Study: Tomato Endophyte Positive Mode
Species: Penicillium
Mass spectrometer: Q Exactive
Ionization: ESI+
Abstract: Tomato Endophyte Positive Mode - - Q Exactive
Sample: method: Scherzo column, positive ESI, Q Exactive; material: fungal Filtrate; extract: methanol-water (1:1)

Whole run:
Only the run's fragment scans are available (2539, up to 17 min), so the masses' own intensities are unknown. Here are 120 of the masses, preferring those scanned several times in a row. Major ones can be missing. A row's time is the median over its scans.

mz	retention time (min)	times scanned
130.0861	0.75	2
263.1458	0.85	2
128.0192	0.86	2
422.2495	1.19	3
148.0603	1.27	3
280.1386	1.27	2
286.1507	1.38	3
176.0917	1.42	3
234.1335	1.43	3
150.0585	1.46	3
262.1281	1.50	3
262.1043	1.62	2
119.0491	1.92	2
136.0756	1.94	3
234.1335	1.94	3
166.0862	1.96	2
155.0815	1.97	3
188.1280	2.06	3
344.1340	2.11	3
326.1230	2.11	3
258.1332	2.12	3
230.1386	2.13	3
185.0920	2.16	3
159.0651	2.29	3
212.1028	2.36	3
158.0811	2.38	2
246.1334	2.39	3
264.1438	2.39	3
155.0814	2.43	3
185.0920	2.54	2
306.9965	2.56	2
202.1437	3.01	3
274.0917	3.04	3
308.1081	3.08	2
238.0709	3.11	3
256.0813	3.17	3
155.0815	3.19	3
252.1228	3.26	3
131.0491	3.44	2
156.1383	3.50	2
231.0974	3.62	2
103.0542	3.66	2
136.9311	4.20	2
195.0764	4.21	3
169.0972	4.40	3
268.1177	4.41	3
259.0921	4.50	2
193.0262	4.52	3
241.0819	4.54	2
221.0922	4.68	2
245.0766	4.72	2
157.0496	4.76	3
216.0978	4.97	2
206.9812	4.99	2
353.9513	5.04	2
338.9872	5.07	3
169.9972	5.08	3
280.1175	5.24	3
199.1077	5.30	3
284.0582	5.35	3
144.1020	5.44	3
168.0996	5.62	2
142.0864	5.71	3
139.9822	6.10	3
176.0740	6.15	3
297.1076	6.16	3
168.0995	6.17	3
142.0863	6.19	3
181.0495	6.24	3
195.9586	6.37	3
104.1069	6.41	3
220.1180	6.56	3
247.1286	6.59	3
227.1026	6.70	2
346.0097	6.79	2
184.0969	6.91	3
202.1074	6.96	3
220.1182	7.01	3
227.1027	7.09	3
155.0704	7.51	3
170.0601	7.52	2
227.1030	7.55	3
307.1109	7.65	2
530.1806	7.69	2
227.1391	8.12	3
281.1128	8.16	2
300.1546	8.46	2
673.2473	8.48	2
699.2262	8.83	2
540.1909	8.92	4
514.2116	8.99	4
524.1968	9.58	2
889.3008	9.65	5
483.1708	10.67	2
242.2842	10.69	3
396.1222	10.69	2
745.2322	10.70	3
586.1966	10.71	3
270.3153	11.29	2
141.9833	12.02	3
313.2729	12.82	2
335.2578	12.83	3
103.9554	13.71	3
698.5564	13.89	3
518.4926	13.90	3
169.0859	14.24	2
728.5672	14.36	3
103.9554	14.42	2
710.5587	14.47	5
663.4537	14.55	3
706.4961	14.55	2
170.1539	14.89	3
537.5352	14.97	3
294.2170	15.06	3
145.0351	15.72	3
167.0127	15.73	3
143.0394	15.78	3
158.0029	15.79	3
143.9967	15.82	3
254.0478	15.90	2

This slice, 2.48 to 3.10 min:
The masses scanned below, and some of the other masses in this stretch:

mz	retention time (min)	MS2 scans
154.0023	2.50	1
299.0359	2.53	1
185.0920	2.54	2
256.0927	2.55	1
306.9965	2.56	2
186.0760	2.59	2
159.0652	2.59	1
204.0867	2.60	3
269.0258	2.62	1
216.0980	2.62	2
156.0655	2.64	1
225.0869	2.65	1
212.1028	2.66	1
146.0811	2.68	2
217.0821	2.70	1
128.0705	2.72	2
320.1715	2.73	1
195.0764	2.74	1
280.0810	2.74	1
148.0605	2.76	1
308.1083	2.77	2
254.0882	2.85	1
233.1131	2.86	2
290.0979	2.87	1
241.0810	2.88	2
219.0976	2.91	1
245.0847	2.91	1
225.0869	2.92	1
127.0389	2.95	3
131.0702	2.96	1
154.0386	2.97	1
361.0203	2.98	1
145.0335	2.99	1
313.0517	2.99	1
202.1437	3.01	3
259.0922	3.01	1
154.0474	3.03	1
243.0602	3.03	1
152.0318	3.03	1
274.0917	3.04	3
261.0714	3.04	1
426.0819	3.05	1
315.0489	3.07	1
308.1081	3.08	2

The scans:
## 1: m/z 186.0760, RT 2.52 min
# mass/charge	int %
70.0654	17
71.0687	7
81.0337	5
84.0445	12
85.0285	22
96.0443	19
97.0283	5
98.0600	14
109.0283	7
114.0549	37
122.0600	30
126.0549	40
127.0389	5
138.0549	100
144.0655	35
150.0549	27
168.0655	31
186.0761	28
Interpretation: Composition C8H12NO4+; not identified further. (p = 1.00).
Annotated peaks:
- m/z 70.0654 C4H8N+
- m/z 81.0337 C5H5O+
- m/z 84.0445 C4H6NO+
- m/z 85.0285 C4H5O2+
- m/z 96.0443 C5H6NO+ loss of C3H6O3
- m/z 97.0283 C5H5O2+ loss of C3H7NO2
- m/z 98.0600 C5H8NO+ loss of C3H4O3
- m/z 109.0283 C6H5O2+ loss of C2H7NO2
- m/z 114.0549 C5H8NO2+ loss of C3H4O2
- m/z 122.0600 C7H8NO+ loss of CH2O2 + H2O
- m/z 126.0549 C6H8NO2+ loss of C2H4O2
- m/z 127.0389 C6H7O3+ loss of C2H5NO
- m/z 138.0549 C7H8NO2+ loss of CH4O2
- m/z 144.0655 C6H10NO3+ loss of C2H2O
- m/z 150.0549 C8H8NO2+ loss of 2 H2O
- m/z 168.0655 C8H10NO3+ loss of H2O
- m/z 186.0761 C8H12NO4+ precursor

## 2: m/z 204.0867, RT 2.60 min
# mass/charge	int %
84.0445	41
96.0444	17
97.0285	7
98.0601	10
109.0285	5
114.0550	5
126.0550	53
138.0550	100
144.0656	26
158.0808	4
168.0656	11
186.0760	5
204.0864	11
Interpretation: [M+H-H2O]+ of N-acetylglucosamine (C8H15NO6); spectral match. CC(=O)NC1C(O)OC(CO)C(O)C1O Could also be N-Acetyl-D-Mannosamine (CC(O)=NC(C=O)C(O)C(O)C(O)CO). Compound class: Organooxygen compounds.
Annotated peaks:
- m/z 84.0445 C4H6NO+
- m/z 96.0444 C5H6NO+
- m/z 97.0285 C5H5O2+
- m/z 98.0601 C5H8NO+
- m/z 109.0285 C6H5O2+
- m/z 114.0550 C5H8NO2+ loss of C3H6O3
- m/z 126.0550 C6H8NO2+ loss of C2H6O3
- m/z 138.0550 C7H8NO2+
- m/z 144.0656 C6H10NO3+ loss of C2H4O2
- m/z 168.0656 C8H10NO3+ loss of 2 H2O
- m/z 186.0760 C8H12NO4+ loss of H2O
- m/z 204.0864 C8H14NO5+ precursor

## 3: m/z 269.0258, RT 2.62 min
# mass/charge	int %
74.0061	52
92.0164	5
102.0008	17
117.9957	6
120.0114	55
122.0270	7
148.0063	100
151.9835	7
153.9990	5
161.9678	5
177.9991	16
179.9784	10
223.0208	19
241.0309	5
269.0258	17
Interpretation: C7H13N2O5S2+; most likely C7H12N2O5S2 as [M+H]+. No structure assigned. (p = 1.00). Class: Carboxylic acids and derivatives.
Annotated peaks:
- m/z 74.0061 C2H4NS+
- m/z 92.0164 C2H6NOS+
- m/z 102.0008 C3H4NOS+
- m/z 117.9957 C3H4NO2S+
- m/z 120.0114 C3H6NO2S+
- m/z 122.0270 C3H8NO2S+
- m/z 148.0063 C4H6NO3S+
- m/z 151.9835 C3H6NO2S2+
- m/z 153.9990 C3H8NO2S2+
- m/z 161.9678 C4H4NO2S2+
- m/z 177.9991 C5H8NO2S2+ loss of C2H5NO3
- m/z 179.9784 C4H6NO3S2+ loss of C3H7NO2
- m/z 223.0208 C6H11N2O3S2+ loss of CH2O2
- m/z 241.0309 C6H13N2O4S2+ loss of CO
- m/z 269.0258 C7H13N2O5S2+ precursor
Candidates for C7H12N2O5S2 [M+H]+, with the chance of each:
- 0.16 NC(CSSCC(NC=O)C(=O)O)C(=O)O (in silico)
- 0.84 not listed

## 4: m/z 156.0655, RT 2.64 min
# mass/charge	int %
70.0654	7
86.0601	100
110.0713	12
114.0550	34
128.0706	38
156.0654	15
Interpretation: Composition C7H10NO3+; not identified further. (p = 1.00).
Annotated peaks:
- m/z 70.0654 C4H8N+ loss of C3H2O3
- m/z 86.0601 C4H8NO+ loss of C3H2O2
- m/z 114.0550 C5H8NO2+ loss of C2H2O
- m/z 128.0706 C6H10NO2+ loss of CO
- m/z 156.0654 C7H10NO3+ precursor

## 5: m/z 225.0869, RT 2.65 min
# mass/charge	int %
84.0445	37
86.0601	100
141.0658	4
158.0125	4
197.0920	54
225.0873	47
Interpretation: Composition C10H13N2O4+; not identified further. (p = 1.00). Class: Carboxylic acids and derivatives.
Annotated peaks:
- m/z 84.0445 C4H6NO+
- m/z 86.0601 C4H8NO+
- m/z 141.0658 C6H9N2O2+ loss of C4H4O2
- m/z 197.0920 C9H13N2O3+ loss of CO
- m/z 225.0873 C10H13N2O4+ precursor
Candidates, with the chance of each:
- 0.18 O=C(O)CCC1NC(=O)C2CC(O)CN2C1=O as [M+H-H2O]+ (in silico)
- 0.05 O=C1CC2C(=O)N3CC(O)CC3C(=O)N2C1 as [M+H]+
- 0.77 not listed

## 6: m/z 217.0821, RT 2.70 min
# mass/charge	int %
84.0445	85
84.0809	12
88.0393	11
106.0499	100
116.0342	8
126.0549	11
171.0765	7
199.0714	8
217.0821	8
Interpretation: C8H13N2O5+; most likely C8H12N2O5 as [M+H]+. No structure assigned. (p = 0.84). Class: Carboxylic acids and derivatives.
Annotated peaks:
- m/z 84.0445 C4H6NO+
- m/z 84.0809 C5H10N+
- m/z 88.0393 C3H6NO2+
- m/z 106.0499 C3H8NO3+
- m/z 116.0342 C4H6NO3+
- m/z 126.0549 C6H8NO2+ loss of C2H5NO3
- m/z 171.0765 C7H11N2O3+ loss of CH2O2
- m/z 199.0714 C8H11N2O4+ loss of H2O
- m/z 217.0821 C8H13N2O5+ precursor
Candidates, with the chance of each:
- 0.43 O=C1CCC(C(=O)NC(CO)C(=O)O)N1 as [M+H]+
- 0.07 H-glu-ser-oh, NC(CCC(=O)O)C(=O)NC(CO)C(=O)O as [M+H-H2O]+
- 0.50 not listed

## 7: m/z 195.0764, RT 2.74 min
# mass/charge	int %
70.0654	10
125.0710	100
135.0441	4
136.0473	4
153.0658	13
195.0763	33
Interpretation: Composition C9H11N2O3+; not identified further. (p = 0.98).
Annotated peaks:
- m/z 70.0654 C4H8N+
- m/z 125.0710 C6H9N2O+ loss of C3H2O2
- m/z 135.0441 C8H7O2+ loss of CH4N2O
- m/z 153.0658 C7H9N2O2+ loss of C2H2O
- m/z 195.0763 C9H11N2O3+ precursor

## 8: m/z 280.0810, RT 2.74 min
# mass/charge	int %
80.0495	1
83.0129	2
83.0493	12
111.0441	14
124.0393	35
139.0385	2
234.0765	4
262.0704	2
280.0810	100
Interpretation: Level 4: C13H13NO6 | [M+H]+.
Annotated peaks:
- m/z 80.0495 C5H6N+
- m/z 83.0129 C4H3O2+
- m/z 83.0493 C5H7O+
- m/z 111.0441 C6H7O2+
- m/z 124.0393 C6H6NO2+
- m/z 139.0385 C7H7O3+
- m/z 234.0765 C12H12NO4+ loss of CH2O2
- m/z 262.0704 C13H12NO5+ loss of H2O
- m/z 280.0810 C13H14NO6+ precursor

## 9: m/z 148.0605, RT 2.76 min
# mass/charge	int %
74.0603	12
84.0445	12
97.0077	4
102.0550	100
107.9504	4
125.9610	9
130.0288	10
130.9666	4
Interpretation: C5H10NO4+; most likely C5H9NO4 as [M+H]+. No structure assigned. (p = 0.93). Class: Carboxylic acids and derivatives.
Annotated peaks:
- m/z 74.0603 C3H8NO+ loss of C2H2O3
- m/z 84.0445 C4H6NO+ loss of CH2O2 + H2O
- m/z 102.0550 C4H8NO2+ loss of CH2O2
Candidates for C5H9NO4 [M+H]+, with the chance of each:
- 0.07 glutamic acid, NC(CCC(=O)O)C(=O)O
- 0.06 threo-beta-Methylaspartic acid, CC(C(=O)O)C(N)C(=O)O
- 0.87 not listed

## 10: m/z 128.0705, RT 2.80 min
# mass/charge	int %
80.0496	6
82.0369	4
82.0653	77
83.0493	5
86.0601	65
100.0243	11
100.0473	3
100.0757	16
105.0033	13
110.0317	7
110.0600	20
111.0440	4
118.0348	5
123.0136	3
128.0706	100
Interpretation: Composition C6H10NO2+; not identified further. (p = 0.99).
Annotated peaks:
- m/z 80.0496 C5H6N+ loss of CH4O2
- m/z 82.0653 C5H8N+ loss of CH2O2
- m/z 83.0493 C5H7O+ loss of CH3NO
- m/z 86.0601 C4H8NO+ loss of C2H2O
- m/z 100.0757 C5H10NO+ loss of CO
- m/z 110.0600 C6H8NO+ loss of H2O
- m/z 111.0440 C6H7O2+ loss of NH3
- m/z 128.0706 C6H10NO2+ precursor

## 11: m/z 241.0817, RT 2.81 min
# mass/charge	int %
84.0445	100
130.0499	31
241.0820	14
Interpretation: Composition C10H13N2O5+; not identified further. (p = 0.99).
Annotated peaks:
- m/z 84.0445 C4H6NO+
- m/z 130.0499 C5H8NO3+
- m/z 241.0820 C10H13N2O5+ precursor

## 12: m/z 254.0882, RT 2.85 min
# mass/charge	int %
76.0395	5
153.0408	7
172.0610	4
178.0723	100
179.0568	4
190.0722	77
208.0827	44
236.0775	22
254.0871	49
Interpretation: C9H12N5O4+; most likely C9H11N5O4 as [M+H]+. No structure assigned. (p = 0.96).
Annotated peaks:
- m/z 76.0395 C2H6NO2+
- m/z 153.0408 C5H5N4O2+
- m/z 178.0723 C7H8N5O+ loss of C2H4O3
- m/z 179.0568 C7H7N4O2+ loss of C2H5NO2
- m/z 190.0722 C8H8N5O+ loss of CH2O2 + H2O
- m/z 208.0827 C8H10N5O2+ loss of CH2O2
- m/z 236.0775 C9H10N5O3+ loss of H2O
- m/z 254.0871 C9H12N5O4+ precursor
Candidates for C9H11N5O4 [M+H]+, with the chance of each:
- 0.12 O=C(O)C(CCO)Nc1nc2[nH]cnc2c(=O)[nH]1 (in silico)
- 0.88 not listed

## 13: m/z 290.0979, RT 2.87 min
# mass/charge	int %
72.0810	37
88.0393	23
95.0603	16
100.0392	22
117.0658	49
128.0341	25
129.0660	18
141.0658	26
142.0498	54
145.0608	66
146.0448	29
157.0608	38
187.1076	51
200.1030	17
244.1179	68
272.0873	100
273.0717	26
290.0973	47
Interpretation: Composition C10H16N3O7+; not identified further. (p = 0.98).
Annotated peaks:
- m/z 72.0810 C4H10N+
- m/z 88.0393 C3H6NO2+
- m/z 95.0603 C5H7N2+
- m/z 100.0392 C4H6NO2+
- m/z 117.0658 C4H9N2O2+
- m/z 128.0341 C5H6NO3+
- m/z 129.0660 C5H9N2O2+
- m/z 141.0658 C6H9N2O2+
- m/z 142.0498 C6H8NO3+
- m/z 145.0608 C5H9N2O3+
- m/z 146.0448 C5H8NO4+
- m/z 157.0608 C6H9N2O3+
- m/z 187.1076 C8H15N2O3+
- m/z 200.1030 C8H14N3O3+ loss of C2H2O4
- m/z 272.0873 C10H14N3O6+ loss of H2O
- m/z 273.0717 C10H13N2O7+ loss of NH3
- m/z 290.0973 C10H16N3O7+ precursor

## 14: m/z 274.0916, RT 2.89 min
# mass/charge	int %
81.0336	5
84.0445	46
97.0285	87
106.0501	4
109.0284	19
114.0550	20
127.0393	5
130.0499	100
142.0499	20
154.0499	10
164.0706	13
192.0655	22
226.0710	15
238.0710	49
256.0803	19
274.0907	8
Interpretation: Composition C11H16NO7+; not identified further. (p = 0.99). Class: Carboxylic acids and derivatives.
Annotated peaks:
- m/z 81.0336 C5H5O+
- m/z 84.0445 C4H6NO+
- m/z 97.0285 C5H5O2+
- m/z 106.0501 C3H8NO3+
- m/z 109.0284 C6H5O2+
- m/z 114.0550 C5H8NO2+
- m/z 127.0393 C6H7O3+
- m/z 130.0499 C5H8NO3+
- m/z 142.0499 C6H8NO3+
- m/z 154.0499 C7H8NO3+
- m/z 164.0706 C9H10NO2+
- m/z 192.0655 C10H10NO3+
- m/z 226.0710 C10H12NO5+ loss of CH4O2
- m/z 238.0710 C11H12NO5+ loss of 2 H2O
- m/z 274.0907 C11H16NO7+ precursor
Candidates for C11H17NO8 [M+H-H2O]+, with the chance of each:
- 0.12 N-Fructosyl pyroglutamate, O=C(O)C1CCC(=O)N1CC1(O)OC(CO)C(O)C1O
- 0.07 O=C(O)C1CCC(=O)N1CC1(O)OCC(O)C(O)C1O
- 0.04 O=C(CN1C(=O)CCC1C(=O)O)C(O)C(O)C(O)CO
- 0.77 not listed

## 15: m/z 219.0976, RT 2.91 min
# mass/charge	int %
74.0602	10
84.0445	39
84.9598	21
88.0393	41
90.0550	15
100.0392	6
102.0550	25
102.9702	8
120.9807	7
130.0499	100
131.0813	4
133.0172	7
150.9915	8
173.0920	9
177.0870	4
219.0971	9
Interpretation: C8H15N2O5+; most likely C8H14N2O5 as [M+H]+. No structure assigned. (p = 0.96).
Annotated peaks:
- m/z 74.0602 C3H8NO+
- m/z 84.0445 C4H6NO+
- m/z 88.0393 C3H6NO2+
- m/z 90.0550 C3H8NO2+
- m/z 100.0392 C4H6NO2+
- m/z 102.0550 C4H8NO2+
- m/z 130.0499 C5H8NO3+ loss of C3H7NO2
- m/z 131.0813 C5H11N2O2+ loss of C3H4O3
- m/z 173.0920 C7H13N2O3+ loss of CH2O2
- m/z 177.0870 C6H13N2O4+ loss of C2H2O
- m/z 219.0971 C8H15N2O5+ precursor
Candidates for C8H14N2O5 [M+H]+, with the chance of each:
- 0.08 CC(=O)NC(CNC(C)C(=O)O)C(=O)O (in silico)
- 0.06 Alanine glutamate, CC(N)C(=O)NC(CCC(=O)O)C(=O)O
- 0.04 CC(=O)NC(COC(=O)C(C)N)C(=O)O (in silico)
- 0.82 not listed

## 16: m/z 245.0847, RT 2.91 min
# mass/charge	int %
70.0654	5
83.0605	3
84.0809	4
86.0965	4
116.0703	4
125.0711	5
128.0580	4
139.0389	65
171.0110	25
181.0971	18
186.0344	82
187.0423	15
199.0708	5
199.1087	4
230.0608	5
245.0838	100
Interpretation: Likely calcium adduct ion: CaC13H17O2+. (p = 0.60)

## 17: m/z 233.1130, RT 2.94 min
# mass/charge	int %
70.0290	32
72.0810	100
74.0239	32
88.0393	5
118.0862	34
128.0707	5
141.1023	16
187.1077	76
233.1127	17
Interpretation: C9H17N2O5+; most likely C9H16N2O5 as [M+H]+. No structure assigned. (p = 0.98).
Annotated peaks:
- m/z 70.0290 C3H4NO+
- m/z 72.0810 C4H10N+
- m/z 74.0239 C2H4NO2+
- m/z 88.0393 C3H6NO2+
- m/z 118.0862 C5H12NO2+
- m/z 128.0707 C6H10NO2+
- m/z 141.1023 C7H13N2O+ loss of C2H4O4
- m/z 187.1077 C8H15N2O3+ loss of CH2O2
- m/z 233.1127 C9H17N2O5+ precursor
Candidates for C9H16N2O5 [M+H]+, with the chance of each:
- 0.46 CC(C)C(NC(=O)CC(N)C(=O)O)C(=O)O
- 0.17 Aspartyl-Valine, CC(C)C(NC(=O)C(N)CC(=O)O)C(=O)O
- 0.37 not listed

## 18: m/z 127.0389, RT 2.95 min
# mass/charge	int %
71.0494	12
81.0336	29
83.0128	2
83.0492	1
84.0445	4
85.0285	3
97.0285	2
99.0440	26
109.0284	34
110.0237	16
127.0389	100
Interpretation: Composition C6H7O3+; not identified further. (p = 1.00).
Annotated peaks:
- m/z 71.0494 C4H7O+ loss of C2O2
- m/z 81.0336 C5H5O+ loss of CH2O2
- m/z 83.0128 C4H3O2+ loss of C2H4O
- m/z 83.0492 C5H7O+ loss of CO2
- m/z 85.0285 C4H5O2+ loss of C2H2O
- m/z 97.0285 C5H5O2+ loss of CH2O
- m/z 99.0440 C5H7O2+ loss of CO
- m/z 109.0284 C6H5O2+ loss of H2O
- m/z 127.0389 C6H7O3+ precursor

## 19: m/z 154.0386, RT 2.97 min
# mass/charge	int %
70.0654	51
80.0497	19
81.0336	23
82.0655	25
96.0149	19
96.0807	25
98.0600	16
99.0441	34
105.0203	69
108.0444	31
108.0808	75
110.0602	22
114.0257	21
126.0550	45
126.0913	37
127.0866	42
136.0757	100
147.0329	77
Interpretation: Small ions: 108.0444 C6H6NO+, 81.0336 C5H5O+, 80.0497 C5H6N+.

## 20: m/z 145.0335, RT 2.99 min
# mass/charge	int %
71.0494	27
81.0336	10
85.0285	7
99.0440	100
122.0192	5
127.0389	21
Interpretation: Small ions: 99.0440 C5H7O2+, 85.0285 C4H5O2+, 81.0336 C5H5O+, 71.0494 C4H7O+.

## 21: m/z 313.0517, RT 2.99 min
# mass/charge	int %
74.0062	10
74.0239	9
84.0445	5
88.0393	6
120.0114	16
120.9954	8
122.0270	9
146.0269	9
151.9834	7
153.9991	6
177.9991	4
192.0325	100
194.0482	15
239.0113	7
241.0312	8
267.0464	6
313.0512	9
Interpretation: C9H17N2O6S2+; most likely C9H16N2O6S2 as [M+H]+. No structure assigned. (p = 0.99). Class: Carboxylic acids and derivatives.
Annotated peaks:
- m/z 74.0062 C2H4NS+
- m/z 74.0239 C2H4NO2+
- m/z 84.0445 C4H6NO+
- m/z 88.0393 C3H6NO2+
- m/z 120.0114 C3H6NO2S+
- m/z 120.9954 C3H5O3S+
- m/z 122.0270 C3H8NO2S+
- m/z 146.0269 C5H8NO2S+
- m/z 151.9834 C3H6NO2S2+
- m/z 153.9991 C3H8NO2S2+
- m/z 177.9991 C5H8NO2S2+
- m/z 192.0325 C6H10NO4S+
- m/z 194.0482 C6H12NO4S+
- m/z 241.0312 C6H13N2O4S2+ loss of C3H4O2
- m/z 267.0464 C8H15N2O4S2+ loss of CH2O2
- m/z 313.0512 C9H17N2O6S2+ precursor
Candidates for C9H16N2O6S2 [M+H]+, with the chance of each:
- 0.22 CC(O)C(=O)NC(CSSCC(N)C(=O)O)C(=O)O (in silico)
- 0.78 not listed

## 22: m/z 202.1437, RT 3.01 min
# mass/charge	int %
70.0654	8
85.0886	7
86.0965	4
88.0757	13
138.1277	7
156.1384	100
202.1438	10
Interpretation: C10H20NO3+; most likely C10H19NO3 as [M+H]+. No structure assigned. (p = 0.99).
Annotated peaks:
- m/z 70.0654 C4H8N+
- m/z 86.0965 C5H12N+
- m/z 88.0757 C4H10NO+
- m/z 138.1277 C9H16N+ loss of CH2O2 + H2O
- m/z 156.1384 C9H18NO+ loss of CH2O2
- m/z 202.1438 C10H20NO3+ precursor
Candidates for C10H19NO3 [M+H]+, with the chance of each:
- 0.08 CC(=O)C(C)NC(CC(C)C)C(=O)O (in silico)
- 0.07 CCC(C)C(NC(C)C(C)=O)C(=O)O (in silico)
- 0.85 not listed

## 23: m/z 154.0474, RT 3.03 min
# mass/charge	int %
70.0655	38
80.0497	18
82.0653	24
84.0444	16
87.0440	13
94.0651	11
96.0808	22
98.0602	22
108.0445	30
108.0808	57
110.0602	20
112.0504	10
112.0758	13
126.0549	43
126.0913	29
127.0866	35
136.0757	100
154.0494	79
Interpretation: C7H8NO3+; most likely C7H7NO3 as [M+H]+. No structure assigned.

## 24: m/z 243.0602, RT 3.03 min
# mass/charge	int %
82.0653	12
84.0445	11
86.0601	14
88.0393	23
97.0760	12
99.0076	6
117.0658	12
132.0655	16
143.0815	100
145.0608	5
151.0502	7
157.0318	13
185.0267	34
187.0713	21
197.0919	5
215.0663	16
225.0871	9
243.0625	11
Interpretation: Neutral losses: CO to 215.0663. Small ions: 143.0815 C6H11N2O2+, 132.0655 C5H10NO3+, 117.0658 C4H9N2O2+, 99.0076 C4H3O3+, 97.0760 C5H9N2+, 88.0393 C3H6NO2+, 86.0601 C4H8NO+, 84.0445 C4H6NO+, 82.0653 C5H8N+.

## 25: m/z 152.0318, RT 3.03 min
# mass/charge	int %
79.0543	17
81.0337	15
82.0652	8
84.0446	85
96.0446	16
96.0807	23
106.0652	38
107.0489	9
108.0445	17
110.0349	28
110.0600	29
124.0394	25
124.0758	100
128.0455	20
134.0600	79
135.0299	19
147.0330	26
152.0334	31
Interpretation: Composition C7H6NO3+; not identified further.

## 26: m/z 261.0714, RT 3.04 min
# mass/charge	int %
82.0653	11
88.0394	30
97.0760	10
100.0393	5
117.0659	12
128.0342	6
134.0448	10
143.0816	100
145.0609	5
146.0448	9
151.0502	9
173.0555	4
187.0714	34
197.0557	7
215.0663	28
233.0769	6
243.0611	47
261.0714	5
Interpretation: Tentatively Anhydroaspergillomarasmine B, O=C(O)CC(C(=O)O)N1CC(C(=O)O)NCC1=O or a related isomer (C9H12N2O7, [M+H]+). (p = 0.53). Class: Carboxylic acids and derivatives.
Annotated peaks:
- m/z 82.0653 C5H8N+
- m/z 88.0394 C3H6NO2+
- m/z 97.0760 C5H9N2+
- m/z 100.0393 C4H6NO2+
- m/z 117.0659 C4H9N2O2+
- m/z 128.0342 C5H6NO3+
- m/z 134.0448 C4H8NO4+
- m/z 143.0816 C6H11N2O2+
- m/z 145.0609 C5H9N2O3+
- m/z 146.0448 C5H8NO4+
- m/z 151.0502 C7H7N2O2+
- m/z 173.0555 C6H9N2O4+ loss of C3H4O3
- m/z 187.0714 C7H11N2O4+ loss of C2H2O3
- m/z 197.0557 C8H9N2O4+ loss of CH2O2 + H2O
- m/z 215.0663 C8H11N2O5+ loss of CH2O2
- m/z 233.0769 C8H13N2O6+ loss of CO
- m/z 243.0611 C9H11N2O6+ loss of H2O
- m/z 261.0714 C9H13N2O7+ precursor

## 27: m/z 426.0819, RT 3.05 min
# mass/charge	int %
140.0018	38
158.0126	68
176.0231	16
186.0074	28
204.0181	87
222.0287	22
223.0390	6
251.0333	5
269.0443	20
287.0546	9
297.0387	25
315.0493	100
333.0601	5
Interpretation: Likely metal adduct ion. (p = 0.50)

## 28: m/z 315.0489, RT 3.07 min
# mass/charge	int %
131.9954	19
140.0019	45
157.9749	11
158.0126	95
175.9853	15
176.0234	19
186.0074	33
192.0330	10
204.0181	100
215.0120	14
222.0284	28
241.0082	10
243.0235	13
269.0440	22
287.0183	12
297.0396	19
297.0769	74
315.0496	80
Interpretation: Neutral losses: H2O to 297.0396, C2H4 to 287.0183, CH2O2 to 269.0440, C5H7NO3 to 186.0074.

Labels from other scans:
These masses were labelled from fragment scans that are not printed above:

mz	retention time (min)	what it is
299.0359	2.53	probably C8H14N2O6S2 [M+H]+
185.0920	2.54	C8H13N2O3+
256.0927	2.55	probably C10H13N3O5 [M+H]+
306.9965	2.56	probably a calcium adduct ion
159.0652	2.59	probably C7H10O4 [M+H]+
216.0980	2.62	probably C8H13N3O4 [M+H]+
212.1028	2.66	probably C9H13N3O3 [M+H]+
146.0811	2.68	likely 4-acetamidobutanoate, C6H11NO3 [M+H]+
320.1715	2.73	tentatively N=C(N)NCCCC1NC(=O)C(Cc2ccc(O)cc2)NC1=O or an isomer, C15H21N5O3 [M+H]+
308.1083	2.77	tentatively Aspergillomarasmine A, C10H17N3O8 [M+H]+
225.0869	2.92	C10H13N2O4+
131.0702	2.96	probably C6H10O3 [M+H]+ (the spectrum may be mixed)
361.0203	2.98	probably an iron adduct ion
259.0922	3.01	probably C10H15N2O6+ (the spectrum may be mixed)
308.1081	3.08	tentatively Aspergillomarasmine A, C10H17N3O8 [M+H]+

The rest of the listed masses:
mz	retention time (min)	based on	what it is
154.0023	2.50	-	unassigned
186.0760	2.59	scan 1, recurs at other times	C8H12NO4+ (perhaps background, or a peak's tail)
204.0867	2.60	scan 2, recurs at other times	putatively N-acetylglucosamine or an isomer, C8H15NO6 [M+H-H2O]+ (perhaps background, or a peak's tail)
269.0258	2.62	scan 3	probably C7H12N2O5S2 [M+H]+
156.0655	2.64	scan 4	C7H10NO3+
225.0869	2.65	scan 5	C10H13N2O4+
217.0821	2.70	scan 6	probably C8H12N2O5 [M+H]+
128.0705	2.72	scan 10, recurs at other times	C6H10NO2+ (perhaps background, or a peak's tail)
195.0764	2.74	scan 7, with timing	probably [M+H-NH3]+ of the molecule that gives 212.1028 (C9H13N3O3)
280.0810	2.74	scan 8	probably C13H13NO6 [M+H]+
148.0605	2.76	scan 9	probably C5H9NO4 [M+H]+
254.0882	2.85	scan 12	probably C9H11N5O4 [M+H]+
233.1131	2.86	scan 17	probably C9H16N2O5 [M+H]+
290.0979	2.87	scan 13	C10H16N3O7+
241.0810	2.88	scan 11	C10H13N2O5+
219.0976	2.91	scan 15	probably C8H14N2O5 [M+H]+
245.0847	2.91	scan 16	probably a calcium adduct ion
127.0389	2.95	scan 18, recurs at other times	C6H7O3+ (perhaps background, or a peak's tail)
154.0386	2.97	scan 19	unassigned
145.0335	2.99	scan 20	unassigned
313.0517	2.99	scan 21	probably C9H16N2O6S2 [M+H]+
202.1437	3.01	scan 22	probably C10H19NO3 [M+H]+
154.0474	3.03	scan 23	probably C7H7NO3 [M+H]+
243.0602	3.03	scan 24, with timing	probably [M+H-H2O]+ of the molecule that gives 261.0714 (tentatively Anhydroaspergillomarasmine B or an isomer)
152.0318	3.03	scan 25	probably C7H6NO3+
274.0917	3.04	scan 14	C11H16NO7+
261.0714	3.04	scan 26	tentatively Anhydroaspergillomarasmine B or an isomer, C9H12N2O7 [M+H]+
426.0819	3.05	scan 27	probably a metal adduct ion
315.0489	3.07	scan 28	unassigned

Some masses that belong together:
- At 2.66 min, 2 masses probably come from one molecule, C9H13N3O3: 212.1028 [M+H]+ and 195.0764 [M+H-NH3]+.
- At 3.04 min, 2 masses probably come from one molecule, tentatively Anhydroaspergillomarasmine B or an isomer (C9H12N2O7): 261.0714 [M+H]+ and 243.0602 [M+H-H2O]+.